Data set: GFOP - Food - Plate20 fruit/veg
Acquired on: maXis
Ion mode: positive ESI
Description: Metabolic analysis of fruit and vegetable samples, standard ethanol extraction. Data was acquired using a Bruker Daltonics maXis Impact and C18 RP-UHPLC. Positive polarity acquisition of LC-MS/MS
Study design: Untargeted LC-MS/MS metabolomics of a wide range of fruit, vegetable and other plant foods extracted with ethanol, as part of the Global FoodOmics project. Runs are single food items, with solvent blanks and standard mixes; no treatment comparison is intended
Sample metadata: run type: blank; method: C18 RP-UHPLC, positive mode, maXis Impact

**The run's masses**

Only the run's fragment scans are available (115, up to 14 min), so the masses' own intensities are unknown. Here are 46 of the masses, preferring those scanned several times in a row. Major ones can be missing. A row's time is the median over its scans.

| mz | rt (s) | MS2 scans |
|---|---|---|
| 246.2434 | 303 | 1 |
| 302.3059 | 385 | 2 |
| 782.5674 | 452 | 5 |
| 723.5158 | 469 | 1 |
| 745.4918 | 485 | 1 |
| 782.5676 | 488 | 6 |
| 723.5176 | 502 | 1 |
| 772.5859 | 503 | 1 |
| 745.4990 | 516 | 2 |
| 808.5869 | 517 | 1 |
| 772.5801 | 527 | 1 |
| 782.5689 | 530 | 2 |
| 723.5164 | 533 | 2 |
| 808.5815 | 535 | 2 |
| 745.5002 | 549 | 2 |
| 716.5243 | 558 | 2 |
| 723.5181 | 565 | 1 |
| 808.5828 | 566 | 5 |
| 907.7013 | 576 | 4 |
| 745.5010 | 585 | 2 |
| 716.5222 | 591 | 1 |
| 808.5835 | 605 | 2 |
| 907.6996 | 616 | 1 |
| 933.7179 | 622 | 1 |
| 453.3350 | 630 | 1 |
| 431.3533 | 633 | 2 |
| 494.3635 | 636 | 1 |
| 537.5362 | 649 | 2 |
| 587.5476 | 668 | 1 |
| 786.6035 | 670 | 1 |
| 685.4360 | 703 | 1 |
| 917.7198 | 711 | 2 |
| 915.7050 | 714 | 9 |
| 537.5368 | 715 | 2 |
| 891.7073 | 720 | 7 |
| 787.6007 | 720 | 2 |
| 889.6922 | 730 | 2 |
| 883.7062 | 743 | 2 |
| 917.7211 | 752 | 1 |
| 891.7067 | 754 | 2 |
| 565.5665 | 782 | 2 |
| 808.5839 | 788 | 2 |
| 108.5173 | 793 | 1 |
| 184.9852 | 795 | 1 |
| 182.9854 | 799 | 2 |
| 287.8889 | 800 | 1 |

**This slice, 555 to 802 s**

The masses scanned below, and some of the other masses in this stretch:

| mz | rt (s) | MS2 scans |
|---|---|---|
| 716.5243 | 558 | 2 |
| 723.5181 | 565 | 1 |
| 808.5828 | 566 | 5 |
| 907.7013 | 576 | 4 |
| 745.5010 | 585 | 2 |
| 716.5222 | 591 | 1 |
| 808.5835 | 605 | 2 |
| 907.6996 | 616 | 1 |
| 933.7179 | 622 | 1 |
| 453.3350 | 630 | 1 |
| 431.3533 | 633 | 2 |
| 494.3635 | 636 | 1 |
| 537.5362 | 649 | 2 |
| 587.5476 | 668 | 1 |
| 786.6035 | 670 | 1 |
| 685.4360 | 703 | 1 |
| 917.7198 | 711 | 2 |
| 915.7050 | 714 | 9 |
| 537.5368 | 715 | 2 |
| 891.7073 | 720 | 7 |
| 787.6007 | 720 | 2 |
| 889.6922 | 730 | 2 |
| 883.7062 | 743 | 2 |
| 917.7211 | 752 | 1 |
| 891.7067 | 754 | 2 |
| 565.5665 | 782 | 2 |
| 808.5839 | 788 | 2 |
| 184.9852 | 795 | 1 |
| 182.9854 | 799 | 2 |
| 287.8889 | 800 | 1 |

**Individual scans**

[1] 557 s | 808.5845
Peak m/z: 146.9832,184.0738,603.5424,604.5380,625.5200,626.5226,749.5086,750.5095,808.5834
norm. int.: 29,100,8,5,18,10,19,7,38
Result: Best ion formula, uncertain: C44H84NNaO8P+. This scan alone may not settle the call. Confidence 0.73.
Peak assignments: 808.5834 = C44H84NNaO8P+ (precursor); 749.5086 = C41H75NaO8P+ (C3H9N lost); 146.9832 = C4H4O4P+

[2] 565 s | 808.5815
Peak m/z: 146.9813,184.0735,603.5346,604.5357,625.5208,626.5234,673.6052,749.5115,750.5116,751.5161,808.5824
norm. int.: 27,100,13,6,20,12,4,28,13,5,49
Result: Composition C44H84NNaO8P+; not identified further. Confidence 0.91. Class: Glycerophospholipids. This scan alone may not settle the call.
Peak assignments: 808.5824 = C44H84NNaO8P+ (precursor); 750.5116 = C41H76NaO8P+•; 749.5115 = C41H75NaO8P+ (C3H9N lost); 146.9813 = C2H5NaO4P+

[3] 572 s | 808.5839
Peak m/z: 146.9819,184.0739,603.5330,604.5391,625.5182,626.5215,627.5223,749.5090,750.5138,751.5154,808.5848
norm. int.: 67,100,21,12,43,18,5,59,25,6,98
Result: Best ion formula, uncertain: C44H84NNaO8P+. Confidence 0.89. Class: Glycerophospholipids. This scan alone may not settle the call.
Peak assignments: 808.5848 = C44H84NNaO8P+ (precursor); 749.5090 = C41H75NaO8P+ (C3H9N lost); 146.9819 = C2H5NaO4P+

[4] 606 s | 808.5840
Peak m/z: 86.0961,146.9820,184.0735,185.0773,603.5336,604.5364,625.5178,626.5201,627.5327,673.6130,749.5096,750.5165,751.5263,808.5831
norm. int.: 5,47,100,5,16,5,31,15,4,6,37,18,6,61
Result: Best ion formula, uncertain: C44H84NNaO8P+. Confidence 0.84. Class: Glycerophospholipids. This scan alone may not settle the call.
Peak assignments: 808.5831 = C44H84NNaO8P+ (precursor); 751.5263 = C41H77NaO8P+ (C3H7N lost); 750.5165 = C41H76NaO8P+•; 749.5096 = C41H75NaO8P+ (C3H9N lost); 146.9820 = C2H5NaO4P+; 86.0961 = C5H12N+

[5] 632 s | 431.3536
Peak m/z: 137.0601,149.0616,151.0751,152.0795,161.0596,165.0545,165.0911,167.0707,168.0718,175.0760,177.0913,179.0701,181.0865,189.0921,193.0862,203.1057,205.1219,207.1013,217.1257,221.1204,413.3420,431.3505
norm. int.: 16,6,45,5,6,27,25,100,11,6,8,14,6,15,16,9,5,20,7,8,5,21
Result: Best ion formula, uncertain: C28H47O3+. This scan alone may not settle the call. Confidence 0.70.
Peak assignments: 431.3505 = C28H47O3+ (precursor); 413.3420 = C28H45O2+ (H2O lost); 207.1013 = C12H15O3+; 205.1219 = C13H17O2+; 203.1057 = C13H15O2+; 193.0862 = C11H13O3+; 189.0921 = C12H13O2+; 181.0865 = C10H13O3+; 179.0701 = C10H11O3+; 177.0913 = C11H13O2+; 175.0760 = C11H11O2+; 167.0707 = C9H11O3+; 165.0911 = C10H13O2+; 165.0545 = C9H9O3+; 161.0596 = C10H9O2+; 151.0751 = C9H11O2+; 137.0601 = C8H9O2+

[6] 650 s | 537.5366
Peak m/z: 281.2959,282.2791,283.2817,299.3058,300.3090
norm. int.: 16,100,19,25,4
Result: Tentatively N-[2-(hexadecanoylamino)ethyl]hexadecanamide, CCCCCCCCCCCCCCCC(=O)NCCNC(=O)CCCCCCCCCCCCCCC or a related isomer (C34H68N2O2, [M+H]+). Confidence 0.68. Class: Fatty Acyls.
Peak assignments: 299.3058 = C18H39N2O+; 282.2791 = C18H36NO+; 281.2959 = C18H37N2+

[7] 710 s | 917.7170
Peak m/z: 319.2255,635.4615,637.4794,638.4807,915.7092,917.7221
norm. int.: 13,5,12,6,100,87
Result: Best ion formula, uncertain: C57H98NaO7+. This scan alone may not settle the call.

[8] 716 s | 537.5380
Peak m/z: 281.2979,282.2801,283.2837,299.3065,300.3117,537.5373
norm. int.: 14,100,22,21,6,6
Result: Tentatively N-[2-(hexadecanoylamino)ethyl]hexadecanamide, CCCCCCCCCCCCCCCC(=O)NCCNC(=O)CCCCCCCCCCCCCCC or a related isomer (C34H68N2O2, [M+H]+). Confidence 0.68. Class: Fatty Acyls.
Peak assignments: 537.5373 = C34H69N2O2+ (precursor); 299.3065 = C18H39N2O+; 282.2801 = C18H36NO+

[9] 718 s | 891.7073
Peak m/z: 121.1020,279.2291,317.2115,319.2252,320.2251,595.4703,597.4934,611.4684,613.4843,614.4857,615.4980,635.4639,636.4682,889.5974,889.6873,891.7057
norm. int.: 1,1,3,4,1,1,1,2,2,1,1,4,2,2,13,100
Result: Best ion formula, uncertain: C55H96NaO7+. This scan alone may not settle the call. Confidence 0.81.
Peak assignments: 891.7057 = C55H96NaO7+ (precursor); 635.4639 = C39H64NaO5+; 317.2115 = C20H29O3+; 279.2291 = C16H32NaO2+; 121.1020 = C9H13+

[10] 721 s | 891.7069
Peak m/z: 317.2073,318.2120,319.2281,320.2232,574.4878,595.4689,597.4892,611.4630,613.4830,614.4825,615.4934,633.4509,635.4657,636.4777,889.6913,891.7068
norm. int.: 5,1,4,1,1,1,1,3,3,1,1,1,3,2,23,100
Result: Best ion formula, uncertain: C55H96NaO7+. This scan alone may not settle the call.

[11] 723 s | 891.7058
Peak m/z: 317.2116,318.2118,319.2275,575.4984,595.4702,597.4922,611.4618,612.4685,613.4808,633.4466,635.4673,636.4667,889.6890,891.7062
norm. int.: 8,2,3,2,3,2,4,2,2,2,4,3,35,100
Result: Composition C55H96NaO7+; not identified further. This scan alone may not settle the call.

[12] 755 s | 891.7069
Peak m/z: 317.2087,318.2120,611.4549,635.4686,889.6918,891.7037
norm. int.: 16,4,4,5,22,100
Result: Best ion formula, uncertain: C55H96NaO7+. This scan alone may not settle the call.

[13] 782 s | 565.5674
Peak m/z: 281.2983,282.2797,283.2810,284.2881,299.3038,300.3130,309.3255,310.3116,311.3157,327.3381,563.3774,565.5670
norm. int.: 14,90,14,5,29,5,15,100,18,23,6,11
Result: [M+H]+ of C36H72N2O2; probably N-[2-(hexadecanoylamino)ethyl]octadecanamide, CCCCCCCCCCCCCCCCCC(=O)NCCNC(=O)CCCCCCCCCCCCCCC or a near isomer. Confidence 0.73.
Peak assignments: 565.5670 = C36H73N2O2+ (precursor); 327.3381 = C20H43N2O+; 310.3116 = C20H40NO+; 309.3255 = C20H41N2+; 299.3038 = C18H39N2O+; 282.2797 = C18H36NO+

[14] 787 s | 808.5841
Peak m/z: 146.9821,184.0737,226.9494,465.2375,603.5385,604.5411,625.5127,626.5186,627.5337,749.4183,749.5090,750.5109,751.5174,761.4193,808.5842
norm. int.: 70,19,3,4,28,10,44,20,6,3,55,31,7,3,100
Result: Ion C44H84NNaO8P+, likely [M+Na]+ of C44H84NO8P; structure open. Confidence 0.70. Class: Glycerophospholipids.
Peak assignments: 808.5842 = C44H84NNaO8P+ (precursor); 751.5174 = C40H75NNaO8P+•; 749.5090 = C41H75NaO8P+ (C3H9N lost); 465.2375 = C23H39NaO6P+; 146.9821 = C2H5NaO4P+

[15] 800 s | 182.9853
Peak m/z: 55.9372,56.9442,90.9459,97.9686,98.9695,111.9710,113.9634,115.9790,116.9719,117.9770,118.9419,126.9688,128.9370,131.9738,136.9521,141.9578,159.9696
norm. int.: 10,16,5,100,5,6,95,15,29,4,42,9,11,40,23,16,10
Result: Reads as inorganic or metal-containing ion. Confidence 0.80.

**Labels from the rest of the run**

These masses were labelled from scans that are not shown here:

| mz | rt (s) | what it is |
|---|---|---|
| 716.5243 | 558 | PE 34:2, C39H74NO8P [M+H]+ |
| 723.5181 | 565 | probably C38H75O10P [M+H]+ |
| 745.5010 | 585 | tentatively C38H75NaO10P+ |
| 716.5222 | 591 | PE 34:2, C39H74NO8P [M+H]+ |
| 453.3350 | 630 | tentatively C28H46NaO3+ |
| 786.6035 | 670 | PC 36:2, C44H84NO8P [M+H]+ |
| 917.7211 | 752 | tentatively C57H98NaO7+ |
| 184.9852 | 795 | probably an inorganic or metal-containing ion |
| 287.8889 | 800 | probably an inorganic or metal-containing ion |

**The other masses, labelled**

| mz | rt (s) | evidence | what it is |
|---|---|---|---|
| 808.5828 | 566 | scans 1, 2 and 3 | tentatively C44H84NNaO8P+ |
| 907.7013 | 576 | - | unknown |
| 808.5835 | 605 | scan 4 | tentatively C44H84NNaO8P+ |
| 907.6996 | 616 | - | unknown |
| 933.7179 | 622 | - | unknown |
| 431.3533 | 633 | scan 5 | tentatively C28H47O3+ |
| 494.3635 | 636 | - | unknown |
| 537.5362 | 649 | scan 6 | tentatively N-[2-(hexadecanoylamino)ethyl]hexadecanamide or an isomer, C34H68N2O2 [M+H]+, usually a lab contaminant |
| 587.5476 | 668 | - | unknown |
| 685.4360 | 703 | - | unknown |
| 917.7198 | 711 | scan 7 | tentatively C57H98NaO7+ |
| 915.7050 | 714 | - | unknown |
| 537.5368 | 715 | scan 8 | tentatively N-[2-(hexadecanoylamino)ethyl]hexadecanamide or an isomer, C34H68N2O2 [M+H]+, usually a lab contaminant |
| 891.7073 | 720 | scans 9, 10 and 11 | tentatively C55H96NaO7+ |
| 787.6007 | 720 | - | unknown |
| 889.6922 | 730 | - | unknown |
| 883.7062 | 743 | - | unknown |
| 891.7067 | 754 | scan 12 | tentatively C55H96NaO7+ |
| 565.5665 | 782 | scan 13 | likely N-[2-(hexadecanoylamino)ethyl]octadecanamide or an isomer, C36H72N2O2 [M+H]+, usually a lab contaminant |
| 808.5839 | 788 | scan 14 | probably C44H84NO8P [M+Na]+ |
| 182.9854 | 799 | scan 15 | probably an inorganic or metal-containing ion |